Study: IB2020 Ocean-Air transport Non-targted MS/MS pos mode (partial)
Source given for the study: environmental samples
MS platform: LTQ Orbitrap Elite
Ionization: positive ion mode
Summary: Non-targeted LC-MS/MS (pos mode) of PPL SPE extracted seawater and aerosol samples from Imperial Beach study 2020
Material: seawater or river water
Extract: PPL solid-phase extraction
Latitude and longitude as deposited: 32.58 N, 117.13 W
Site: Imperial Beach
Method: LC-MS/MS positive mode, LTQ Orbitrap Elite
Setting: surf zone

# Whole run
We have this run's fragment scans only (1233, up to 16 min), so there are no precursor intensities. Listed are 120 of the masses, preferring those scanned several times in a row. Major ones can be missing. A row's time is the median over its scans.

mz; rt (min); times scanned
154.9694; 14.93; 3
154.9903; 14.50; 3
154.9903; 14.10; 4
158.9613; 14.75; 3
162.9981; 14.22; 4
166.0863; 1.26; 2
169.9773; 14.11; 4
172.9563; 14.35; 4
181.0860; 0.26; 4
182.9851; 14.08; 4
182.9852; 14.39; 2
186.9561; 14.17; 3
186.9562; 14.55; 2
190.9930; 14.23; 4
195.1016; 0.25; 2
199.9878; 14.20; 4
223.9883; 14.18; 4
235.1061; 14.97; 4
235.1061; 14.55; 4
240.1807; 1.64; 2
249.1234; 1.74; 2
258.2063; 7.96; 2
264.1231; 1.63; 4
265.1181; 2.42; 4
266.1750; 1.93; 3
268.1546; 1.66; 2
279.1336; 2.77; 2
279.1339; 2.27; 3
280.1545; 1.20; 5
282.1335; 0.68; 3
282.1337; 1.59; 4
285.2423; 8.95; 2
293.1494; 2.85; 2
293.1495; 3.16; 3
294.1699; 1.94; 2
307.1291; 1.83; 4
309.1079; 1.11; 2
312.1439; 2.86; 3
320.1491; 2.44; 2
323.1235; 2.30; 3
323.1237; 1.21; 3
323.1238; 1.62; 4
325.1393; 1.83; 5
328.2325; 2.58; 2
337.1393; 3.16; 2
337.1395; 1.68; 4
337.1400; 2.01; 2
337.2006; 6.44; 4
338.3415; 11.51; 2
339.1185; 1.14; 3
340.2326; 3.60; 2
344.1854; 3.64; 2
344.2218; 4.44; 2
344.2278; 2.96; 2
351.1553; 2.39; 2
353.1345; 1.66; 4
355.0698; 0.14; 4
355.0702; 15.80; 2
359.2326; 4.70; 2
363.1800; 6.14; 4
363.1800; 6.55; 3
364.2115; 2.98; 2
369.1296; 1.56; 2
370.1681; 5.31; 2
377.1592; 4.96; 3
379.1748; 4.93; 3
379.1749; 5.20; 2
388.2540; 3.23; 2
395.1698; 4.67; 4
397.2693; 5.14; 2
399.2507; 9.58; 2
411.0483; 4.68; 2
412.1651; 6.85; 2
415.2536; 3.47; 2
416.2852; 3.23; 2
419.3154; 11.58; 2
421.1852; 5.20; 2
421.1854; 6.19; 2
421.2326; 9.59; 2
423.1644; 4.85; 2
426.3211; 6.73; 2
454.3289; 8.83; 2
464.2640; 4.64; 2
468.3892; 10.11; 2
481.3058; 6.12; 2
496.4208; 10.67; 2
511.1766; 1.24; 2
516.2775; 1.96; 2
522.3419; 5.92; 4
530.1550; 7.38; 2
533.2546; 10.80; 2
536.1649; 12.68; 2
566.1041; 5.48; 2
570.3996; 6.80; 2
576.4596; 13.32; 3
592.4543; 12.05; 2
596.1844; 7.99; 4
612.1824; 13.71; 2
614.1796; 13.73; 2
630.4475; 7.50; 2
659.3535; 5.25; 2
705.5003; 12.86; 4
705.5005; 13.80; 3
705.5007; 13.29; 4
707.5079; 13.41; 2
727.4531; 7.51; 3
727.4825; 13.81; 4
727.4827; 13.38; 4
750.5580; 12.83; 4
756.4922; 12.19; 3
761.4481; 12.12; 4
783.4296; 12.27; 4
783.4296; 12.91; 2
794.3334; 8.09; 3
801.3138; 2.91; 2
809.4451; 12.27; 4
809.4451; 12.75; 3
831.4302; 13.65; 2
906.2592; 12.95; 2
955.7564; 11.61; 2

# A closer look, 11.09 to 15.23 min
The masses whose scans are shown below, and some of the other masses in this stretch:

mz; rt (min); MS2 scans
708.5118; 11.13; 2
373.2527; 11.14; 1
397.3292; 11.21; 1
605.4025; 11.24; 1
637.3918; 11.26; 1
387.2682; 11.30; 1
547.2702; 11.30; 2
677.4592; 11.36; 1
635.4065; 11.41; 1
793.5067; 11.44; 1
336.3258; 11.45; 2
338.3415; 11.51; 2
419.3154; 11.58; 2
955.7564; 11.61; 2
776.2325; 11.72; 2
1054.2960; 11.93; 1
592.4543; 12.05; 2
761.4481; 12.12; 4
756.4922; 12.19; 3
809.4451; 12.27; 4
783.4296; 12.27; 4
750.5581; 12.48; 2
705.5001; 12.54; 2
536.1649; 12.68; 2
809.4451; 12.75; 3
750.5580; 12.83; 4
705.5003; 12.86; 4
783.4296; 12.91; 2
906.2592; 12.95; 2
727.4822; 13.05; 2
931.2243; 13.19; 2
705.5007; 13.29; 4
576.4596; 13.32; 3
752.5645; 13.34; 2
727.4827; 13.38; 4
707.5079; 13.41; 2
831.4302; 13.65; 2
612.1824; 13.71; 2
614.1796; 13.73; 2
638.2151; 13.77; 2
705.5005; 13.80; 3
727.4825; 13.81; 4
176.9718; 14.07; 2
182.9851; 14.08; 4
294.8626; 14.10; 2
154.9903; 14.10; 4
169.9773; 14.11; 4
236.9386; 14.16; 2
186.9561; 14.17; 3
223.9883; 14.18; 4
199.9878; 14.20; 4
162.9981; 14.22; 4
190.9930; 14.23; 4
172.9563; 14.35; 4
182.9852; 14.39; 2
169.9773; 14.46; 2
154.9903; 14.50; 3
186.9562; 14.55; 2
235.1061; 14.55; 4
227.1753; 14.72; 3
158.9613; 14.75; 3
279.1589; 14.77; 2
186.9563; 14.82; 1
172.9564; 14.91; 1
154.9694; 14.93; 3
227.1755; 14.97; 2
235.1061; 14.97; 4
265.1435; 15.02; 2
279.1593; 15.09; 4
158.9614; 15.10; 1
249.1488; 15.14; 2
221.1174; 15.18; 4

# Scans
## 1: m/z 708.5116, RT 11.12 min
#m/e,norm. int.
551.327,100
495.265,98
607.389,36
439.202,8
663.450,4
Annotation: Ranked ion formulas (unconfirmed): C44H71NO4P+ 0.17.

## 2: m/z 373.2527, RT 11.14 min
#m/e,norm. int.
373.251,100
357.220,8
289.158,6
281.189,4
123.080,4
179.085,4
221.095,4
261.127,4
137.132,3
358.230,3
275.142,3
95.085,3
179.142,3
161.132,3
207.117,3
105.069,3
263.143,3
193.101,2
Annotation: Ion formula C27H33O+; adduct and structure open. A better scan would help confirm this.
Peaks:
  373.251 C27H33O+ precursor
  357.220 C26H29O+ loss of CH4
  289.158 C21H21O+ loss of C6H12
  281.189 C20H25O+ loss of C7H8
  275.142 C20H19O+ loss of C7H14
  261.127 C19H17O+
  221.095 C16H13O+
  207.117 C16H15+
  193.101 C15H13+
  179.142 C12H19O+
  179.085 C14H11+
  161.132 C12H17+
  137.132 C10H17+
  123.080 C8H11O+
  105.069 C8H9+
  95.085 C7H11+

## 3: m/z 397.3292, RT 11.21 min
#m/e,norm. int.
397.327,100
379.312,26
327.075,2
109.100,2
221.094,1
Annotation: Ion formula C22H46NaO4+; adduct and structure open. Another ion of the same compound would help confirm this.

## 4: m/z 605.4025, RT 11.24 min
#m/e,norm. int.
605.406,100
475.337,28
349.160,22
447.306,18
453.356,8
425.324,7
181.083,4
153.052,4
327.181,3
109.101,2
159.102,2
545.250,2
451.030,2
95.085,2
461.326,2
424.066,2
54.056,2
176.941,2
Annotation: Low-mass fragments fit 109.101 C8H13+, 95.085 C7H11+. Ranked ion formulas (unconfirmed): C33H58NaO8+ 0.25.

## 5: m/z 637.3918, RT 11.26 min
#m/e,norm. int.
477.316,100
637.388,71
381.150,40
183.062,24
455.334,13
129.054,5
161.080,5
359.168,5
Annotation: [M+Na]+ of C33H58O10; a weak lead is CCCCCCCCCCCCCCCC(=O)OCC(COC(=O)CCCCC(=O)OC)OC(=O)CCCCC(=O)OC or something close to it. Class: Glycerolipids.
Peaks:
  637.388 C33H58NaO10+ precursor
  477.316 C26H46NaO6+
  381.150 C17H26NaO8+
  359.168 C17H27O8+
  183.062 C7H12NaO4+
  161.080 C7H13O4+
  129.054 C6H9O3+

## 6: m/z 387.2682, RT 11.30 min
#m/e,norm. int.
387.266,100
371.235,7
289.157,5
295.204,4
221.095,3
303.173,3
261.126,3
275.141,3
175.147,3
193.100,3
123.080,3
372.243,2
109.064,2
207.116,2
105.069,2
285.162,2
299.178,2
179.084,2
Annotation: Ranked ion formulas (unconfirmed): C28H35O+ 0.89. Assuming C28H35O+: assigned product ions: 371.235 C27H31O+, 303.173 C22H23O+, 299.178 C23H23+, 295.204 C21H27O+, 289.157 C21H21O+, 285.162 C22H21+, 275.141 C20H19O+, 261.126 C19H17O+, 221.095 C16H13O+, 207.116 C16H15+, 193.100 C15H13+, 179.084 C14H11+, 175.147 C13H19+, 123.080 C8H11O+, 109.064 C7H9O+, 105.069 C8H9+.

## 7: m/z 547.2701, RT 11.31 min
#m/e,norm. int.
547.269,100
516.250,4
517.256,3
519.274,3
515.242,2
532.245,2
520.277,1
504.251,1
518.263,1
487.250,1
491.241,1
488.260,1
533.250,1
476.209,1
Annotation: Tentative composition C34H35N4O3+.
Ranked candidates for C34H34N4O3 [M+H]+:
  C=CC1=C(C)C2=NC1=CC1=NC(=CC3=C(C)C4=C(O)C5(OC)C(=O)CCC6C(=C5C4=N3)NC(=C2)C6C)C(CC)=C1C 45%
  none of these 55%
Peaks:
  547.269 C34H35N4O3+ precursor
  532.245 C33H32N4O3+•
  519.274 C33H35N4O2+ loss of CO
  516.250 C33H32N4O2+•
  515.242 C33H31N4O2+ loss of CH4O
  491.241 C31H31N4O2+ loss of C3H4O
  476.209 C34H26N3+

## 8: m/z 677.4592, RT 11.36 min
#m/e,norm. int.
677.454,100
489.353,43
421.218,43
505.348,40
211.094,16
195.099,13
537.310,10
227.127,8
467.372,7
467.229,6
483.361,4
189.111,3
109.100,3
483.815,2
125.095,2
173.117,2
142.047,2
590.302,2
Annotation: Tentative composition C37H66NaO9+.
Peaks:
  677.454 C37H66NaO9+ precursor
  505.348 C28H50NaO6+
  489.353 C28H50NaO5+
  467.372 C28H51O5+
  421.218 C21H34NaO7+
  227.127 C12H19O4+
  211.094 C9H16NaO4+
  195.099 C9H16NaO3+
  189.111 C9H17O4+
  173.117 C9H17O3+
  109.100 C8H13+

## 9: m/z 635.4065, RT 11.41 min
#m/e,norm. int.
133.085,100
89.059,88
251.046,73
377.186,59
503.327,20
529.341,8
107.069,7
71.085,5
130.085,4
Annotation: Low-mass fragments fit 133.085 C6H13O3+, 89.059 C4H9O2+, 71.085 C5H11+. Commonly read as 133.085 (polyethylene glycol unit), 89.059 (polyethylene glycol unit), though other structures fit.

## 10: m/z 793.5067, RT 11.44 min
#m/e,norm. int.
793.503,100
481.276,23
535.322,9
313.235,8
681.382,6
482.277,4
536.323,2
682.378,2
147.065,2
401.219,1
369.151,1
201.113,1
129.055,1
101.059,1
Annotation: Tentative composition C42H74NaO12+.
Ranked candidates for C42H74O12 [M+Na]+:
  CCCCC(CC)COC(=O)CCCCC(=O)OCC(C)COC(=O)CCCCC(=O)OCC(C)COC(=O)CCCCC(=O)OCC(CC)CCCC (in silico) 11%
  none of these 89%
Peaks:
  793.503 C42H74NaO12+ precursor
  535.322 C28H48NaO8+
  481.276 C24H42NaO8+
  369.151 C16H26NaO8+
  313.235 C18H33O4+
  147.065 C6H11O4+
  101.059 C5H9O2+

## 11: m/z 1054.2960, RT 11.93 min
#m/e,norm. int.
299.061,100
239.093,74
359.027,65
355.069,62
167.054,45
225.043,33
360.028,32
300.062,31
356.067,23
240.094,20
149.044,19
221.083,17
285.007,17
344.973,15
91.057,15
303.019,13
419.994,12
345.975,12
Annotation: Likely siloxane background ion.

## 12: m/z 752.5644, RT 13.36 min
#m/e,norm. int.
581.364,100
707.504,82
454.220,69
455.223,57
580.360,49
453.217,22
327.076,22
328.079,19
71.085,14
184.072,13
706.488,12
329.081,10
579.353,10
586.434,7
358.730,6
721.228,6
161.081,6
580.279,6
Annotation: Precursor loses C2H7N to 707.504. Low-mass fragments fit 161.081 C8H9N4+, 71.085 C5H11+.

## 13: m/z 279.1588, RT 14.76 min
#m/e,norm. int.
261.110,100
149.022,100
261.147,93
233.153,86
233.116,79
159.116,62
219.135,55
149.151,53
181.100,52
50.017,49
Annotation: Ion formula C16H23O4+; adduct and structure open.
Peaks:
  261.147 C16H21O3+ loss of H2O
  233.153 C15H21O2+ loss of CH2O2
  233.116 C14H17O3+ loss of C2H6O
  181.100 C14H13+
  159.116 C12H15+
  149.022 C8H5O3+

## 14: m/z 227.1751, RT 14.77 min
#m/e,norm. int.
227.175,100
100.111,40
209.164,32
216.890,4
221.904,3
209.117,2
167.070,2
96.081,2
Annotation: Ion C12H23N2O2+, likely [M+H]+ of C12H22N2O2; structure open. A better scan would help confirm this.
Peaks:
  227.175 C12H23N2O2+ precursor
  209.164 C12H21N2O+ loss of H2O
  100.111 C6H14N+
  96.081 C6H10N+

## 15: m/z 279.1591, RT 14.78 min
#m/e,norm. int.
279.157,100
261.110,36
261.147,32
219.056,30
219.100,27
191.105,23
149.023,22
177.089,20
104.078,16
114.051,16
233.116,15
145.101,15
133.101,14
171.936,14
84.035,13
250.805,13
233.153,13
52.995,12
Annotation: Ion C16H23O4+, likely [M+H]+ of C16H22O4; structure open.

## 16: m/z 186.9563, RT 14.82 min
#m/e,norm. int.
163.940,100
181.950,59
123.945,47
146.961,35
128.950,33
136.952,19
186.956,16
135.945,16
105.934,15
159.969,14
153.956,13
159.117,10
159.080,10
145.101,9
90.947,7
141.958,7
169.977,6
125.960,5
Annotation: Likely inorganic or metal-containing ion.

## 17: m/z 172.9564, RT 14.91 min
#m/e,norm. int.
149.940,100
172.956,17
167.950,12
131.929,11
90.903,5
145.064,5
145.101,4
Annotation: Likely inorganic or metal-containing ion.

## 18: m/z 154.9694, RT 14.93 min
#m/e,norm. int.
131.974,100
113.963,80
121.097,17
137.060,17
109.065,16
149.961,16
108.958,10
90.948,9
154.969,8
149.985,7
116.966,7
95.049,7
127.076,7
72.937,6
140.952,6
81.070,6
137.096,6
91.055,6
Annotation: Likely inorganic or metal-containing ion.

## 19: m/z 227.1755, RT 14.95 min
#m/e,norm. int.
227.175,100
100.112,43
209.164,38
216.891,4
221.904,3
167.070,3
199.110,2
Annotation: Ion C12H23N2O2+, likely [M+H]+ of C12H22N2O2; structure open.
Ranked candidates for C12H22N2O2 [M+H]+:
  1,8-diazacyclotetradecane-2,7-dione, O=C1CCCCC(=O)NCCCCCCN1 42%
  none of these 58%
Peaks:
  227.175 C12H23N2O2+ precursor
  209.164 C12H21N2O+ loss of H2O
  100.112 C6H14N+

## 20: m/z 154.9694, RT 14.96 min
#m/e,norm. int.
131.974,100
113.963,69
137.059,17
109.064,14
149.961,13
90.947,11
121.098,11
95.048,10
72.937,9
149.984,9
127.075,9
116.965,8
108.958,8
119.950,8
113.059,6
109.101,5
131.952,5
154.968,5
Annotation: Likely inorganic or metal-containing ion.

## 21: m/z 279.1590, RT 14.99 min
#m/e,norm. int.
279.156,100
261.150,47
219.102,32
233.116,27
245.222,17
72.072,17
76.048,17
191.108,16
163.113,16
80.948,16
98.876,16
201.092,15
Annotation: Tentative composition C16H23O4+.

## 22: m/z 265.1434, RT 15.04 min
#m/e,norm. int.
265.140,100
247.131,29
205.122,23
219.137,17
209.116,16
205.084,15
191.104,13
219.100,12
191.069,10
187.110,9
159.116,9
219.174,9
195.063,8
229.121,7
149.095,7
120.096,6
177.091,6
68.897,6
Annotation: Precursor loses 2 H2O to 229.121, CH2O2 to 219.137, C2H6O to 219.100, C2H4O2 to 205.122.

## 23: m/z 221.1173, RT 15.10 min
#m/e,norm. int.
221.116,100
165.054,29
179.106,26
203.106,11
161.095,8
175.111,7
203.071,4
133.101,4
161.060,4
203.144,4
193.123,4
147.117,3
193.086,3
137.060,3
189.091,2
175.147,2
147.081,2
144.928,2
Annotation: Ion C13H17O3+, likely [M+H]+ of C13H16O3; structure open.
Peaks:
  221.116 C13H17O3+ precursor
  203.106 C13H15O2+ loss of H2O
  193.086 C11H13O3+ loss of C2H4
  189.091 C12H13O2+ loss of CH4O
  179.106 C11H15O2+ loss of C2H2O
  175.111 C12H15O+ loss of CH2O2
  165.054 C9H9O3+ loss of C4H8
  161.095 C11H13O+ loss of C2H4O2
  147.117 C11H15+ loss of C2H2O3
  147.081 C10H11O+ loss of C3H6O2
  137.060 C8H9O2+ loss of C5H8O
  133.101 C10H13+ loss of C3H4O3

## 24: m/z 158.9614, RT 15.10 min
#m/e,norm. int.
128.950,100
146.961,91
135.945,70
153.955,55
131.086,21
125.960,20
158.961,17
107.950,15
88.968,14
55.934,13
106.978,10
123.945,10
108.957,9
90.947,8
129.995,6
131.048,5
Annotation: Likely salt cluster ion.

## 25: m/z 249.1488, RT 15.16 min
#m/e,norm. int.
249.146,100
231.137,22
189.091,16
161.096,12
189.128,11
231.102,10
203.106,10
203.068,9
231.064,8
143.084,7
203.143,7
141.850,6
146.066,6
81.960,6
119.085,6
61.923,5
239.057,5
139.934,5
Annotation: Ion formula C15H21O3+; adduct and structure open.

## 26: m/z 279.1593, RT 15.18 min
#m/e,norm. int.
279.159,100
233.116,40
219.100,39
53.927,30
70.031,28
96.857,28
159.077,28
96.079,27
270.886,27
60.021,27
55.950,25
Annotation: Tentative composition C16H23O4+.

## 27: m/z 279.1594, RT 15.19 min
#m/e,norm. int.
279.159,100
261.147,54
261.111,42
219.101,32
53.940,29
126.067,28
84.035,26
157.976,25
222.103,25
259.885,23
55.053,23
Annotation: Tentative composition C16H23O4+.

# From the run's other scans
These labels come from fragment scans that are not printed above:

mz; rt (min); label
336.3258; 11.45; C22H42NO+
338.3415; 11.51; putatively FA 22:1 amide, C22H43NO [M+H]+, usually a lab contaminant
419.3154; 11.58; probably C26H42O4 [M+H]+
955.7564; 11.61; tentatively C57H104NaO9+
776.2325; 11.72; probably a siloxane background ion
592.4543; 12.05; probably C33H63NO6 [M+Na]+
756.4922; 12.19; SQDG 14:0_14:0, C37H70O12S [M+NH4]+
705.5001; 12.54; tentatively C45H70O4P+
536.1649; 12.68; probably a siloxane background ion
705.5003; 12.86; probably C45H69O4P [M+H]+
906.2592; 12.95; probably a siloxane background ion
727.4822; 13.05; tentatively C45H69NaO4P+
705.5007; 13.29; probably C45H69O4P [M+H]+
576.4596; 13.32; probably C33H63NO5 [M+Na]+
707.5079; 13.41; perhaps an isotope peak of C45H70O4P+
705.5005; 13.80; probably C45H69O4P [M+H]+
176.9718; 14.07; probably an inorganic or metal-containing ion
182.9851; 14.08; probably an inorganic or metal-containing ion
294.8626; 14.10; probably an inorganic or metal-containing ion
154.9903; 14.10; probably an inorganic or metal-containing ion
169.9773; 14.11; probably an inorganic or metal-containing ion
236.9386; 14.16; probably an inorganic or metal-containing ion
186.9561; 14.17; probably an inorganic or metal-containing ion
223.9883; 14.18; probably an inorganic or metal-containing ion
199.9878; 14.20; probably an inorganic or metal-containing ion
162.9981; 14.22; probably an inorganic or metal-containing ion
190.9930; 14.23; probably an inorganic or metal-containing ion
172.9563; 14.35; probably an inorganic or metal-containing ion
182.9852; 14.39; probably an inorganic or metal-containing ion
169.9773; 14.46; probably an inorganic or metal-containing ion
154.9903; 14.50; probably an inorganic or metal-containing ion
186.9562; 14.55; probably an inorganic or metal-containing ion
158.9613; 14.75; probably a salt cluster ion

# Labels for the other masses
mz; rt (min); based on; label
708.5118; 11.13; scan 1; unassigned
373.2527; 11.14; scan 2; probably C27H33O+
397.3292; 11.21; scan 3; probably C22H46NaO4+
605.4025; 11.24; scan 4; unassigned
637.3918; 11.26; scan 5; tentatively CCCCCCCCCCCCCCCC(=O)OCC(COC(=O)CCCCC(=O)OC)OC(=O)CCCCC(=O)OC or an isomer, C33H58O10 [M+Na]+
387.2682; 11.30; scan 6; unassigned
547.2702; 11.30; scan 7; tentatively C34H35N4O3+
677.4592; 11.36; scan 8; tentatively C37H66NaO9+
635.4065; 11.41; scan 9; unassigned
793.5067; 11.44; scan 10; tentatively C42H74NaO12+
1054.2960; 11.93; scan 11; probably a siloxane background ion
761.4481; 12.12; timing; probably [M+Na]+ of the molecule that gives 756.4922 (SQDG 14:0_14:0)
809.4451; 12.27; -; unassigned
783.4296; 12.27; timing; probably [M+2Na-H]+ of the molecule that gives 756.4922 (SQDG 14:0_14:0)
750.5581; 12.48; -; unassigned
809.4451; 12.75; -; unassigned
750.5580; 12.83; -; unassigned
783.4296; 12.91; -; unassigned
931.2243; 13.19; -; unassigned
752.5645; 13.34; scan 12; unassigned
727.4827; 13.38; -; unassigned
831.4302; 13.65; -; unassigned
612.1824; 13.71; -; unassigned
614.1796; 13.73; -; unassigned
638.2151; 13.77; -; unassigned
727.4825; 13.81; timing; probably [M+Na]+ of the molecule that gives 705.5005 (C45H69O4P)
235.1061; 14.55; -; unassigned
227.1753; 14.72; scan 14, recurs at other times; probably C12H22N2O2 [M+H]+ (perhaps background, or a peak's tail)
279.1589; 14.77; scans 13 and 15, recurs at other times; probably C16H22O4 [M+H]+ (perhaps background, or a peak's tail)
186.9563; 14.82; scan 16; probably an inorganic or metal-containing ion
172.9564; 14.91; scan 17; probably an inorganic or metal-containing ion
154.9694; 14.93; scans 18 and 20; probably an inorganic or metal-containing ion
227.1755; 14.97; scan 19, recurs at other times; probably C12H22N2O2 [M+H]+ (perhaps background, or a peak's tail)
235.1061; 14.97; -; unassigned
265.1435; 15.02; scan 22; unassigned
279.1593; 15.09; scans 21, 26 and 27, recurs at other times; tentatively C16H23O4+ (perhaps background, or a peak's tail)
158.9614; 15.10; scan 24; probably a salt cluster ion
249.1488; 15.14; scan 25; probably C15H21O3+
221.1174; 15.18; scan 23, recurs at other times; probably C13H16O3 [M+H]+ (perhaps background, or a peak's tail)

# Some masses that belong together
- At 12.19 min, 3 masses probably come from one molecule, SQDG 14:0_14:0 (C37H70O12S): 756.4922 [M+NH4]+, 761.4481 [M+Na]+ and 783.4296 [M+2Na-H]+.
- At 13.80 min, 2 masses probably come from one molecule, C45H69O4P: 705.5005 [M+H]+ and 727.4825 [M+Na]+.